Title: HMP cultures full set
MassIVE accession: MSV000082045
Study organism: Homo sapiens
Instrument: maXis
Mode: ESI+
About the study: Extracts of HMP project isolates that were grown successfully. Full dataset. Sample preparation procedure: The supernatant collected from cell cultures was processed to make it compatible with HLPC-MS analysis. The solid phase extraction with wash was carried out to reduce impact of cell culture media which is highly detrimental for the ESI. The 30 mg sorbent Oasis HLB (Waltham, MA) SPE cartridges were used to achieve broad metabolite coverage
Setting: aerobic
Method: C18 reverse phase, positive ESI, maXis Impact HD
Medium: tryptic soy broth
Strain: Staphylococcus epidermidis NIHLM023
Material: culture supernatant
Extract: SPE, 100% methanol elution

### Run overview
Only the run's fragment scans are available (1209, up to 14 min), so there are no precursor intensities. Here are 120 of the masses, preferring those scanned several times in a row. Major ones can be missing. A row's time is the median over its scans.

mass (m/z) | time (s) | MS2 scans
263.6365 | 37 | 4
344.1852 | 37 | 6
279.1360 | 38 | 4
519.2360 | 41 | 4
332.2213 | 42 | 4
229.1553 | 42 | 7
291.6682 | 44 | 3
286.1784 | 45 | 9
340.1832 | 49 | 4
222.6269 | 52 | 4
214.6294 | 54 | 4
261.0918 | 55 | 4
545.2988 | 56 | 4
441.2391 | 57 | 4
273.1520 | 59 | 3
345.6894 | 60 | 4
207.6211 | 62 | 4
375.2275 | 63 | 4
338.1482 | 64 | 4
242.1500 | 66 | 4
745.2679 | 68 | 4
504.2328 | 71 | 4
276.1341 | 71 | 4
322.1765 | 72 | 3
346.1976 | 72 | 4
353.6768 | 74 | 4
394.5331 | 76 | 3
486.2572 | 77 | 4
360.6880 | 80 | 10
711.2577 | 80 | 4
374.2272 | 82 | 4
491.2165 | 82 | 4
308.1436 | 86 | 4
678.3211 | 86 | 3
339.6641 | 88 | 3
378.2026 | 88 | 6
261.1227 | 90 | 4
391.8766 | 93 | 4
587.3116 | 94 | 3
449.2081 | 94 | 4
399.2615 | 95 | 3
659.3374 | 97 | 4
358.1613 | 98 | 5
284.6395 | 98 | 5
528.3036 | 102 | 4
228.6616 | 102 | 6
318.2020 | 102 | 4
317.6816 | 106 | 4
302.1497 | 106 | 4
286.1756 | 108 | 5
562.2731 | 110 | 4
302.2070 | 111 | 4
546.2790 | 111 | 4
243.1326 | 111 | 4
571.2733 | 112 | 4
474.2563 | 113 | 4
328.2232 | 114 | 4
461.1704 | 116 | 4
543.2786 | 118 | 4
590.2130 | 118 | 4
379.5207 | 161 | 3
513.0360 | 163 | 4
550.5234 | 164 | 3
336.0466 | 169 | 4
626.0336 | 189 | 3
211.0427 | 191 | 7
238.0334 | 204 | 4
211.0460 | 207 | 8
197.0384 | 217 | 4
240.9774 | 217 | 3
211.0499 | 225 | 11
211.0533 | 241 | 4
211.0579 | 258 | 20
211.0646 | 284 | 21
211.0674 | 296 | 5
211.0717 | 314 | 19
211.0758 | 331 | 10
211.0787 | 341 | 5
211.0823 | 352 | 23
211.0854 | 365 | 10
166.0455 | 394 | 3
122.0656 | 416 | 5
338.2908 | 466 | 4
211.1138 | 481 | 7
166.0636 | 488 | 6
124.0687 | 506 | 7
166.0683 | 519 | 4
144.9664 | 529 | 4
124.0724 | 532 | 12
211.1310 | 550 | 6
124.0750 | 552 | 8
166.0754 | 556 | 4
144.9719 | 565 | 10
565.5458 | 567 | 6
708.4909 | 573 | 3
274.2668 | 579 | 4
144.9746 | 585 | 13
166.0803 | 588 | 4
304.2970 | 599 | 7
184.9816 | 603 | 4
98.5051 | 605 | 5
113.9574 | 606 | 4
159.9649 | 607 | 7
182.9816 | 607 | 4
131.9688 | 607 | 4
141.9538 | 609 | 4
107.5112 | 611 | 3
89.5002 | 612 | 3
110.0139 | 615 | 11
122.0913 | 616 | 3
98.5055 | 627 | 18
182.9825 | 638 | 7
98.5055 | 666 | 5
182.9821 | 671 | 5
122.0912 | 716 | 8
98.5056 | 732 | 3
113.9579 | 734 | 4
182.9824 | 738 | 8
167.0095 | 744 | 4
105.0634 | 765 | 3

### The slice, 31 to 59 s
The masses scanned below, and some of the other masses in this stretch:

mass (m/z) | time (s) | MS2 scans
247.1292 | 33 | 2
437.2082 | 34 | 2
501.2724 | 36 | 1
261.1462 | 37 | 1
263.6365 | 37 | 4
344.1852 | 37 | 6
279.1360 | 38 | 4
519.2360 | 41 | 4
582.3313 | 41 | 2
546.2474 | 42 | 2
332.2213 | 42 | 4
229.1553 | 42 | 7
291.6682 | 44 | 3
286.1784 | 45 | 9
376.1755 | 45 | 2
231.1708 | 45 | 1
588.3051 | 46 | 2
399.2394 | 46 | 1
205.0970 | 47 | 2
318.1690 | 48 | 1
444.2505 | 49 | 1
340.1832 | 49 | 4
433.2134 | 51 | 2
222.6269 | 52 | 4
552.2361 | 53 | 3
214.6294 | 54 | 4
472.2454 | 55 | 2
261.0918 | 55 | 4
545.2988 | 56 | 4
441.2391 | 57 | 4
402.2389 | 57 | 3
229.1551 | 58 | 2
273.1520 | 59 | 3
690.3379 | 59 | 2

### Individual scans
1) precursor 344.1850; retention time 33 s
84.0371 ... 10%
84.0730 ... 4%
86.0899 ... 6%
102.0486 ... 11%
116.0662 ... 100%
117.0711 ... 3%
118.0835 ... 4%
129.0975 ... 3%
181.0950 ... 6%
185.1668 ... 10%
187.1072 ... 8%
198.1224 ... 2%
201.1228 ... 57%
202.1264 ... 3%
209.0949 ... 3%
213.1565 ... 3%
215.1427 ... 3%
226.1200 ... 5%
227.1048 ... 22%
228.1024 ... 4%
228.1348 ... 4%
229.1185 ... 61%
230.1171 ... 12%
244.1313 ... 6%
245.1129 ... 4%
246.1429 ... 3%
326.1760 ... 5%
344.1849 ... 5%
Likely formula C15H25N3O6 ([M+H]+, ion C15H26N3O6+). (p = 0.74).
Annotated peaks: m/z 187.1072 C8H15N2O3+; m/z 201.1228 C9H17N2O3+; m/z 227.1048 C13H13N3O+•; m/z 229.1185 C10H17N2O4+; m/z 230.1171 C14H16NO2+

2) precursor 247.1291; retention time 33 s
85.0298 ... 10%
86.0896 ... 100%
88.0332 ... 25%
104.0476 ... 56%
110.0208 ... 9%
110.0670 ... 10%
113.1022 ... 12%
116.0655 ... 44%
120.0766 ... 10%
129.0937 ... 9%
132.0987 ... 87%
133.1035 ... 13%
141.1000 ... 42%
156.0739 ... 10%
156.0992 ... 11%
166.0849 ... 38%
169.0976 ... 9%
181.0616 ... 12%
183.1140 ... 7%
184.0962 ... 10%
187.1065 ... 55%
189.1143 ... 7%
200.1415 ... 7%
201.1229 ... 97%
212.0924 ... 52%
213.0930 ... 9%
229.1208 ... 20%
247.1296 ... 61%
Likely formula C10H18N2O5 ([M+H]+, ion C10H19N2O5+).

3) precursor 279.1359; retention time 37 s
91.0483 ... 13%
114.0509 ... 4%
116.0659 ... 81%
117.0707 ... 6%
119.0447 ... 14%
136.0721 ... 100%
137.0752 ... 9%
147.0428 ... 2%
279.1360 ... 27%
Neutral formula C14H18N2O4 ([M+H]+); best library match tyrosyl-proline, SMILES NC(Cc1ccc(O)cc1)C(=O)N1CCCC1C(=O)O. Belongs to Organic acids and derivatives > Carboxylic acids and derivatives.
Annotated peaks: m/z 119.0447 C3H7N2O3+; m/z 147.0428 C9H7O2+; m/z 279.1360 C14H19N2O4+ (precursor)

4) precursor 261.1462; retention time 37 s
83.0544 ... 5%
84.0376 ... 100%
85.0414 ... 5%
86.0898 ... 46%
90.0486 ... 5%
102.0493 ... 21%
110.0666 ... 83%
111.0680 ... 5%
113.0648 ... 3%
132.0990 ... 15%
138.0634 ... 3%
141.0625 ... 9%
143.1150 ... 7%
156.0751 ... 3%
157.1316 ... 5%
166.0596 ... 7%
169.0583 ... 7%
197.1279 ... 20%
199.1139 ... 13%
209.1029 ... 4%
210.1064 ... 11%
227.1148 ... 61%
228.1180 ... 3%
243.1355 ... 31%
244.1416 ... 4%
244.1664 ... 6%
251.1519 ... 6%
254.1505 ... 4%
Ion formula probably C11H21N2O5+. A better scan would help confirm this. Some main peaks are unassigned, so the spectrum may be mixed.

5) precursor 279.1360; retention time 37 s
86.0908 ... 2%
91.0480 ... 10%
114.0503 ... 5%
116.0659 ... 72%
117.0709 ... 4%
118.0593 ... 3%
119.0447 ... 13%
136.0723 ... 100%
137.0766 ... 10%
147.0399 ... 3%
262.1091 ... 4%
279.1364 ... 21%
[M+H]+, C14H18N2O4, c1cc(CC(N)C(=O)N2CCCC2C(=O)O)ccc1O, tyrosyl-proline [level 2]. Class: Organic acids and derivatives / Carboxylic acids and derivatives.
Annotated peaks: m/z 119.0447 C3H7N2O3+; m/z 147.0399 C4H7N2O4+; m/z 279.1364 C14H19N2O4+ (precursor)

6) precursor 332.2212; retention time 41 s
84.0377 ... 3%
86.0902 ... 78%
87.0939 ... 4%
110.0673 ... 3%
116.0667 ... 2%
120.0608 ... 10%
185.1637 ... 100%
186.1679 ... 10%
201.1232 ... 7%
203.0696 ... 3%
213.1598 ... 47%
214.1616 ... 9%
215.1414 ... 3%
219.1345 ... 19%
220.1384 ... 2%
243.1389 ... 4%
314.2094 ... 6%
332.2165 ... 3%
Likely formula C15H29N3O5 ([M+H]+, ion C15H30N3O5+). (p = 0.86).
Annotated peaks: m/z 185.1637 C10H21N2O+; m/z 201.1232 C9H17N2O3+; m/z 213.1598 C11H21N2O2+; m/z 219.1345 C9H19N2O4+; m/z 332.2165 C15H30N3O5+ (precursor)
Possible structures for C15H29N3O5 [M+H]+ (probability): Leu-Val-Thr, CC(C)CC(N)C(=O)NC(C(=O)NC(C(=O)O)C(C)O)C(C)C (0.15); Ile-Val-Thr, CCC(C)C(N)C(=O)NC(C(=O)NC(C(=O)O)C(C)O)C(C)C (0.08); something else (0.77)

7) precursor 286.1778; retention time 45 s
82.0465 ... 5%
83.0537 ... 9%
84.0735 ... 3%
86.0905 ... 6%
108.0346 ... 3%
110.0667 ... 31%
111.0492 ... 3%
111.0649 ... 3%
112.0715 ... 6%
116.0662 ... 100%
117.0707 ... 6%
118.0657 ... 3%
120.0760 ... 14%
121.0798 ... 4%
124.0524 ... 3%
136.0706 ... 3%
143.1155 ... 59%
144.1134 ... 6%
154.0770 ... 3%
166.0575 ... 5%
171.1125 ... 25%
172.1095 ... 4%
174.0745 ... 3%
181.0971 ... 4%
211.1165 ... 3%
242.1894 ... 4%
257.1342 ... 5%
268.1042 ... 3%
Ion formula probably C13H24N3O4+. Some main peaks are unassigned, so the spectrum may be mixed.

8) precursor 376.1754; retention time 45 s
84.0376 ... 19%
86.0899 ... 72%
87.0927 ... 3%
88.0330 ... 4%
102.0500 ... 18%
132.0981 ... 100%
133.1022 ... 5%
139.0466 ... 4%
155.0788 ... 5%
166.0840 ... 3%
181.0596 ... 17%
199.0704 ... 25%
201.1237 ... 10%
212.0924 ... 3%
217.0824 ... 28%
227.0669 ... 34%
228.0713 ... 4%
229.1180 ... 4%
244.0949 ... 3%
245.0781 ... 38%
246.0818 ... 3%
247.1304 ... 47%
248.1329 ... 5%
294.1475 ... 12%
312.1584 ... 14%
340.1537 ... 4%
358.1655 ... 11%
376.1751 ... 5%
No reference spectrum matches. Formula: undetermined. Precursor loses H2O to 358.1655, CH2O2 + H2O to 312.1584, C5H7NO3 to 247.1304.

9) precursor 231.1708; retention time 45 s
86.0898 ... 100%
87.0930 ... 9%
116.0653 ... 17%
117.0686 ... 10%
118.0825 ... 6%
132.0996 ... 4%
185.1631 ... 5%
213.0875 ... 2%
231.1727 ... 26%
Likely formula C11H22N2O3 ([M+H]+, ion C11H23N2O3+). Some main peaks are unassigned, so the spectrum may be mixed.

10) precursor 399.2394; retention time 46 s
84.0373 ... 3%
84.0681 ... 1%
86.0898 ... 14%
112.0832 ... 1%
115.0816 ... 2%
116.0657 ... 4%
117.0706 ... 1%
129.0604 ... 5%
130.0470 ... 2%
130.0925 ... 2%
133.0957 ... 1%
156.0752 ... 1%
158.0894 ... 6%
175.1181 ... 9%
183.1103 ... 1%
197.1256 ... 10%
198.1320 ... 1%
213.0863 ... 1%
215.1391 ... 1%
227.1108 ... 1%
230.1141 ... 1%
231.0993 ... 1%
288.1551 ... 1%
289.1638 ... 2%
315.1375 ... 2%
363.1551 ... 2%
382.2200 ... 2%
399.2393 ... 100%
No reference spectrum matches. Formula: undetermined. By mass alone: 133.0957 C5H13N2O2+.

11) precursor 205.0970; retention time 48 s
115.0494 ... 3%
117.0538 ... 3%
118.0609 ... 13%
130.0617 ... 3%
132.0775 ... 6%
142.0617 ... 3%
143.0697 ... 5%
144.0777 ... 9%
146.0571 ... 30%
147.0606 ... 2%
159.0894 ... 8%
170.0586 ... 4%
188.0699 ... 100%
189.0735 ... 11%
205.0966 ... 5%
[M+H]+ of Tryptophan (C11H12N2O2); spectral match. NC(Cc1c[nH]c2ccccc12)C(=O)O Alternative with the same formula: O=C(O)CNCc1c[nH]c2ccccc12. Compound class: Organoheterocyclic compounds > Indoles and derivatives.
Annotated peaks: m/z 115.0494 C4H7N2O2+ loss of C7H6; m/z 170.0586 C11H8NO+ loss of H2O + NH3; m/z 188.0699 C11H10NO2+ loss of NH3; m/z 205.0966 C11H13N2O2+ (precursor)

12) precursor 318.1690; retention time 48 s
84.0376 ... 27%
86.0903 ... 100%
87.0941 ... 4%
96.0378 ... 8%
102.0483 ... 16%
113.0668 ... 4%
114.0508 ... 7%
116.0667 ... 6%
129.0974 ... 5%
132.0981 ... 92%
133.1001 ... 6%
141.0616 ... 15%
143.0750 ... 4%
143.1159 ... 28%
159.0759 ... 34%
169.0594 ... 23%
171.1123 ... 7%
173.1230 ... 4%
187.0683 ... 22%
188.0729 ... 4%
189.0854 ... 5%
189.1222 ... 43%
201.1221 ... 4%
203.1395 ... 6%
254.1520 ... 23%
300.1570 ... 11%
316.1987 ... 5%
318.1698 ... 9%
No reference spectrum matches. Formula: undetermined. Precursor loses H2O to 300.1570, CH2O2 + H2O to 254.1520.

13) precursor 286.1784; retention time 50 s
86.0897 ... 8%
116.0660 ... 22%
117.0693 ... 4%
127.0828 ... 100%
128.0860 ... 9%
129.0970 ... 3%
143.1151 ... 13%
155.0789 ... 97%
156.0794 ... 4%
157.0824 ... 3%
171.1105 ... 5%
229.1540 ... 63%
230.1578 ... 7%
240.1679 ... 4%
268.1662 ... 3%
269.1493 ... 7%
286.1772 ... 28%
Ion formula probably C13H24N3O4+. A better scan would help confirm this.

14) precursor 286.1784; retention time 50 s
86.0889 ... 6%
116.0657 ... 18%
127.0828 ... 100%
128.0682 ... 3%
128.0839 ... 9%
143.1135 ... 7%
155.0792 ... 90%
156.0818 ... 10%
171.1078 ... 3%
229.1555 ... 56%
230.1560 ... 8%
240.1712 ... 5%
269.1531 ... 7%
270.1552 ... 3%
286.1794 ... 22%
Ion formula probably C13H24N3O4+. A better scan would help confirm this.

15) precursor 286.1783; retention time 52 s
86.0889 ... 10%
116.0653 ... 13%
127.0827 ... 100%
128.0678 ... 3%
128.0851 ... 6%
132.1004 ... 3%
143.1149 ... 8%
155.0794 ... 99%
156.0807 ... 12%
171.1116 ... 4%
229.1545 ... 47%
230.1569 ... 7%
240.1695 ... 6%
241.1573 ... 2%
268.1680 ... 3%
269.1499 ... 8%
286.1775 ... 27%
Ion formula probably C13H24N3O4+. A better scan would help confirm this.

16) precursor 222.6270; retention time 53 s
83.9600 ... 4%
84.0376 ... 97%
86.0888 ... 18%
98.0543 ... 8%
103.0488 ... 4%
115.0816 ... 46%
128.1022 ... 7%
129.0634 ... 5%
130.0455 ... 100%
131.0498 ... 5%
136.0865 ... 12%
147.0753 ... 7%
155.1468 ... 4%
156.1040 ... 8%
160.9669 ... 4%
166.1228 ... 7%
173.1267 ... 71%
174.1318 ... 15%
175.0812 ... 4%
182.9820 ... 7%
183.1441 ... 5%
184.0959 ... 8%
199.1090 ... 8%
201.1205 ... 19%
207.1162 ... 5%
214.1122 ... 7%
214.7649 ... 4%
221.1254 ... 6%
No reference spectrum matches. Formula: undetermined.

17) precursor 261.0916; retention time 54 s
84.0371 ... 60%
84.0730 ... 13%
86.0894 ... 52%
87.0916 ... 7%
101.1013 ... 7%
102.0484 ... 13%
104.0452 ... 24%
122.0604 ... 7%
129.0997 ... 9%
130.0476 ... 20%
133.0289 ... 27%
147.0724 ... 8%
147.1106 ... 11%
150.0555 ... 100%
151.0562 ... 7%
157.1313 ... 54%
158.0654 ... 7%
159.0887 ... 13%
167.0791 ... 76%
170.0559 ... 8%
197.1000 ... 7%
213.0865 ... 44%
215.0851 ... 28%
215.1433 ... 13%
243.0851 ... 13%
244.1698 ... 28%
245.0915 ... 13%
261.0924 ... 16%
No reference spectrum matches. Formula: undetermined. Precursor loses CH2O2 to 215.0851, CH4S to 213.0865. By mass alone: 122.0604 C7H8NO+.

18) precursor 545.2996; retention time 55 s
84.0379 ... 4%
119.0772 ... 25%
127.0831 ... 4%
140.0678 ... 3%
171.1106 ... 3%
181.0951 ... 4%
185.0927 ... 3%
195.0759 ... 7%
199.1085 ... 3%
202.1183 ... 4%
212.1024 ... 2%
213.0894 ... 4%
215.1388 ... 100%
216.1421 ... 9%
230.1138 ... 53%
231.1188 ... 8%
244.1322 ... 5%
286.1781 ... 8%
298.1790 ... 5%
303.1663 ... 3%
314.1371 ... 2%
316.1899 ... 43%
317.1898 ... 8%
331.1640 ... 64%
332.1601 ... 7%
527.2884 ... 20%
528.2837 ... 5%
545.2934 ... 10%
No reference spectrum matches. Tentative formulas, best first: C25H45N4O7S+, score 0.24. Precursor loses H2O to 527.2884.

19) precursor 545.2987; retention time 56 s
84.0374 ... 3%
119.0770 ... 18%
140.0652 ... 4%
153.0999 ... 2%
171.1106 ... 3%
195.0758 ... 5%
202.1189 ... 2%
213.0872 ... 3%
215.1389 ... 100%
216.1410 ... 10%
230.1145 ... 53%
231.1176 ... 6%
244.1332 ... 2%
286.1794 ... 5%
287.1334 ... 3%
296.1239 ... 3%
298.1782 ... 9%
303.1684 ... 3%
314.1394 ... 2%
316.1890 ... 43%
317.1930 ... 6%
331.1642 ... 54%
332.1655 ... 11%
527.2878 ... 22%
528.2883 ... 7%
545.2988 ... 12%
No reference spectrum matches. Tentative formulas, best first: C25H45N4O7S+, score 0.11. Precursor loses H2O to 527.2878.

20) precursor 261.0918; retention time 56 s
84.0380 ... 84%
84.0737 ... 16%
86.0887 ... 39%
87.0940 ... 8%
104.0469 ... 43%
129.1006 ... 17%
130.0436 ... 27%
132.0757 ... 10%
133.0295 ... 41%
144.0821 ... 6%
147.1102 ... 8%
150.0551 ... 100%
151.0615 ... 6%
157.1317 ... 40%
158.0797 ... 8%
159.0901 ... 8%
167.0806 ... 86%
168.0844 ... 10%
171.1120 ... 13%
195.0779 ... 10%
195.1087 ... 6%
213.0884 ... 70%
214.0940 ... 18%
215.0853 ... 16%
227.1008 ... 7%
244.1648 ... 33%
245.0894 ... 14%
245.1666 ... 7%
Ion formula probably C10H17N2O4S+. The call may need more than this one scan.

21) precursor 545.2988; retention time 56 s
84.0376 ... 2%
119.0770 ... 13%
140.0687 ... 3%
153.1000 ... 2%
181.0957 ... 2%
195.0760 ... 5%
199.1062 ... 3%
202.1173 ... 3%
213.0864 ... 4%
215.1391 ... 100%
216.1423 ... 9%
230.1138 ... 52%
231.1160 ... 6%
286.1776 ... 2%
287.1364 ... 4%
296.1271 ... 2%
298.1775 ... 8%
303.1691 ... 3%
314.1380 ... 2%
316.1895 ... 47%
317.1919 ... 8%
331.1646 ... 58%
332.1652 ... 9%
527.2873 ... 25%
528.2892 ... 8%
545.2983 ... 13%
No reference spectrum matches. Tentative formulas, best first: C25H45N4O7S+, score 0.14. Precursor loses H2O to 527.2873.

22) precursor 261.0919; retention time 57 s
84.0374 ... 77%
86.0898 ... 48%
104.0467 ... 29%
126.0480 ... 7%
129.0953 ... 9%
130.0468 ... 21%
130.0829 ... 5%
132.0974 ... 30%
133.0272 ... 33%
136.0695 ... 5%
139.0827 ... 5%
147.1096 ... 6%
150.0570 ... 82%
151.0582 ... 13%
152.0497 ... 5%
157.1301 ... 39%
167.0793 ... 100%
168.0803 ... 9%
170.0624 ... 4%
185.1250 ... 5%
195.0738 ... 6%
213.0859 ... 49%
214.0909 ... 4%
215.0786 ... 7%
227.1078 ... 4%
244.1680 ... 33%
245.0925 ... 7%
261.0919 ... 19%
Ion formula probably C10H17N2O4S+. Some main peaks are unassigned, so the spectrum may be mixed.

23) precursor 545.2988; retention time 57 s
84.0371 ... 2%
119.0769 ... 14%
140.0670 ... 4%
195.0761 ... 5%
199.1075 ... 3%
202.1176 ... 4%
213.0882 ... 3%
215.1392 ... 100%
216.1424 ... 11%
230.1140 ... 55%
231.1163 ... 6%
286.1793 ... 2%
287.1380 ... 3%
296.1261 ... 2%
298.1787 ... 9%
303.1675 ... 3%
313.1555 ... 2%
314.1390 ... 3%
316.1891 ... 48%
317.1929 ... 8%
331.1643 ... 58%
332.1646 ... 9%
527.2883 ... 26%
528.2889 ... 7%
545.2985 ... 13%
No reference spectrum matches. Tentative formulas, best first: C25H45N4O7S+, score 0.11. Precursor loses H2O to 527.2883.

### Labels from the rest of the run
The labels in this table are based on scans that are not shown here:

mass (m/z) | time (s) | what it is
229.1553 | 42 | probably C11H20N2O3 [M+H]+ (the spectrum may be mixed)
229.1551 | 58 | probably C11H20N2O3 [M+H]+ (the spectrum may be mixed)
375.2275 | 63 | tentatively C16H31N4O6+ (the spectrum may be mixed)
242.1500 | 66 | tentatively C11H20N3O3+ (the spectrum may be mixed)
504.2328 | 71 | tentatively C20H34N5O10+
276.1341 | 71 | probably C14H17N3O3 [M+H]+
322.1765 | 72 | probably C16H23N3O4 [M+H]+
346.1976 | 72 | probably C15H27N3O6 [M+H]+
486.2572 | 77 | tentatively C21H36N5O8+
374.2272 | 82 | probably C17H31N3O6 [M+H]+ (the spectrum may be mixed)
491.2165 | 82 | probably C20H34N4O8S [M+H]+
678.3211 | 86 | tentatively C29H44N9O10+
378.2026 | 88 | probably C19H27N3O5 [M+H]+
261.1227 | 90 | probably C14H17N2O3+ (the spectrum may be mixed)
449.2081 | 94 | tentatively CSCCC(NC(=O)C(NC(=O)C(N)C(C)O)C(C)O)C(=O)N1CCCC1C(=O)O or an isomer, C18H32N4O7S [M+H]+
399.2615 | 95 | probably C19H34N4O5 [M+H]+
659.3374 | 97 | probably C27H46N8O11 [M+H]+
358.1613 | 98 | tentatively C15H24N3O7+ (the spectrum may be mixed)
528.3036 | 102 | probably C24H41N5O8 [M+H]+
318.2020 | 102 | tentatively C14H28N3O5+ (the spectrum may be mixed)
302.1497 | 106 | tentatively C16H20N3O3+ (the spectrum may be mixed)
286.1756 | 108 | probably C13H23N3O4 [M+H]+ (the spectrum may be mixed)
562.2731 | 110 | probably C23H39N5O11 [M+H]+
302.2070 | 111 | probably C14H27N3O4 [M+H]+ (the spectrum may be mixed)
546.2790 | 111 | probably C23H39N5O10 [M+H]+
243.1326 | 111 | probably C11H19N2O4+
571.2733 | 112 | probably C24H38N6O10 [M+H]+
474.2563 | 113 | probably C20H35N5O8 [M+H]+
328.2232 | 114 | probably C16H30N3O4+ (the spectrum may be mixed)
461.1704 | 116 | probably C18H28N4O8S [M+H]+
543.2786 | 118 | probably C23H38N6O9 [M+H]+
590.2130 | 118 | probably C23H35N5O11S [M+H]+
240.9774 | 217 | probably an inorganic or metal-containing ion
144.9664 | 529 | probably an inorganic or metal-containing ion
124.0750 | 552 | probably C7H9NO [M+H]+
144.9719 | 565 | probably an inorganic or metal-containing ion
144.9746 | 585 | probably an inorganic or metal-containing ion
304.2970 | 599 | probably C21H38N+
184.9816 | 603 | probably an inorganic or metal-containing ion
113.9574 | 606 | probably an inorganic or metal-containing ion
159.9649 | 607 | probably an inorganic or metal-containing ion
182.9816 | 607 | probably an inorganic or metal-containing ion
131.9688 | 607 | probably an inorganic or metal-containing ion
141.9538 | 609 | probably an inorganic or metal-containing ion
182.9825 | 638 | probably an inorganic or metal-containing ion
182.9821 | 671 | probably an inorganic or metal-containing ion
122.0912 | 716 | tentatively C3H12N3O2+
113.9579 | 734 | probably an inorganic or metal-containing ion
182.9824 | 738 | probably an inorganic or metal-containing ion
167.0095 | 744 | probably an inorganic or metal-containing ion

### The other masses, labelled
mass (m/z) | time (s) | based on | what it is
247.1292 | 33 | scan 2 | probably C10H18N2O5 [M+H]+
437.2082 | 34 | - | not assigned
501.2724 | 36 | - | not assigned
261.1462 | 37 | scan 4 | tentatively C11H21N2O5+ (the spectrum may be mixed)
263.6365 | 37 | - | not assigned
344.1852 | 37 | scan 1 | probably C15H25N3O6 [M+H]+
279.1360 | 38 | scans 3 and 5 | putatively tyrosyl-proline, C14H18N2O4 [M+H]+
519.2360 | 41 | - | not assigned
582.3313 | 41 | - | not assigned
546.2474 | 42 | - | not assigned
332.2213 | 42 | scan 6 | probably C15H29N3O5 [M+H]+
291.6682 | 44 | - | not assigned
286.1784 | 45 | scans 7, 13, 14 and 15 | tentatively C13H24N3O4+ (the spectrum may be mixed)
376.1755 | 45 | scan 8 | not assigned
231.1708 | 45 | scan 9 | probably C11H22N2O3 [M+H]+ (the spectrum may be mixed)
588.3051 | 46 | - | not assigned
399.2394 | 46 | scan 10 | not assigned
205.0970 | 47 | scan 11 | putatively Tryptophan or an isomer, C11H12N2O2 [M+H]+
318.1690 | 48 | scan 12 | not assigned
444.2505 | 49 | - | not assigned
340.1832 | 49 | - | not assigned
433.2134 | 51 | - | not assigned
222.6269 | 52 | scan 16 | not assigned
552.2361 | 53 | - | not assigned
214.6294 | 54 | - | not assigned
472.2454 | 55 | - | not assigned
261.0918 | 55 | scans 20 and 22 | tentatively C10H17N2O4S+
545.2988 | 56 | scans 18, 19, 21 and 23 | not assigned
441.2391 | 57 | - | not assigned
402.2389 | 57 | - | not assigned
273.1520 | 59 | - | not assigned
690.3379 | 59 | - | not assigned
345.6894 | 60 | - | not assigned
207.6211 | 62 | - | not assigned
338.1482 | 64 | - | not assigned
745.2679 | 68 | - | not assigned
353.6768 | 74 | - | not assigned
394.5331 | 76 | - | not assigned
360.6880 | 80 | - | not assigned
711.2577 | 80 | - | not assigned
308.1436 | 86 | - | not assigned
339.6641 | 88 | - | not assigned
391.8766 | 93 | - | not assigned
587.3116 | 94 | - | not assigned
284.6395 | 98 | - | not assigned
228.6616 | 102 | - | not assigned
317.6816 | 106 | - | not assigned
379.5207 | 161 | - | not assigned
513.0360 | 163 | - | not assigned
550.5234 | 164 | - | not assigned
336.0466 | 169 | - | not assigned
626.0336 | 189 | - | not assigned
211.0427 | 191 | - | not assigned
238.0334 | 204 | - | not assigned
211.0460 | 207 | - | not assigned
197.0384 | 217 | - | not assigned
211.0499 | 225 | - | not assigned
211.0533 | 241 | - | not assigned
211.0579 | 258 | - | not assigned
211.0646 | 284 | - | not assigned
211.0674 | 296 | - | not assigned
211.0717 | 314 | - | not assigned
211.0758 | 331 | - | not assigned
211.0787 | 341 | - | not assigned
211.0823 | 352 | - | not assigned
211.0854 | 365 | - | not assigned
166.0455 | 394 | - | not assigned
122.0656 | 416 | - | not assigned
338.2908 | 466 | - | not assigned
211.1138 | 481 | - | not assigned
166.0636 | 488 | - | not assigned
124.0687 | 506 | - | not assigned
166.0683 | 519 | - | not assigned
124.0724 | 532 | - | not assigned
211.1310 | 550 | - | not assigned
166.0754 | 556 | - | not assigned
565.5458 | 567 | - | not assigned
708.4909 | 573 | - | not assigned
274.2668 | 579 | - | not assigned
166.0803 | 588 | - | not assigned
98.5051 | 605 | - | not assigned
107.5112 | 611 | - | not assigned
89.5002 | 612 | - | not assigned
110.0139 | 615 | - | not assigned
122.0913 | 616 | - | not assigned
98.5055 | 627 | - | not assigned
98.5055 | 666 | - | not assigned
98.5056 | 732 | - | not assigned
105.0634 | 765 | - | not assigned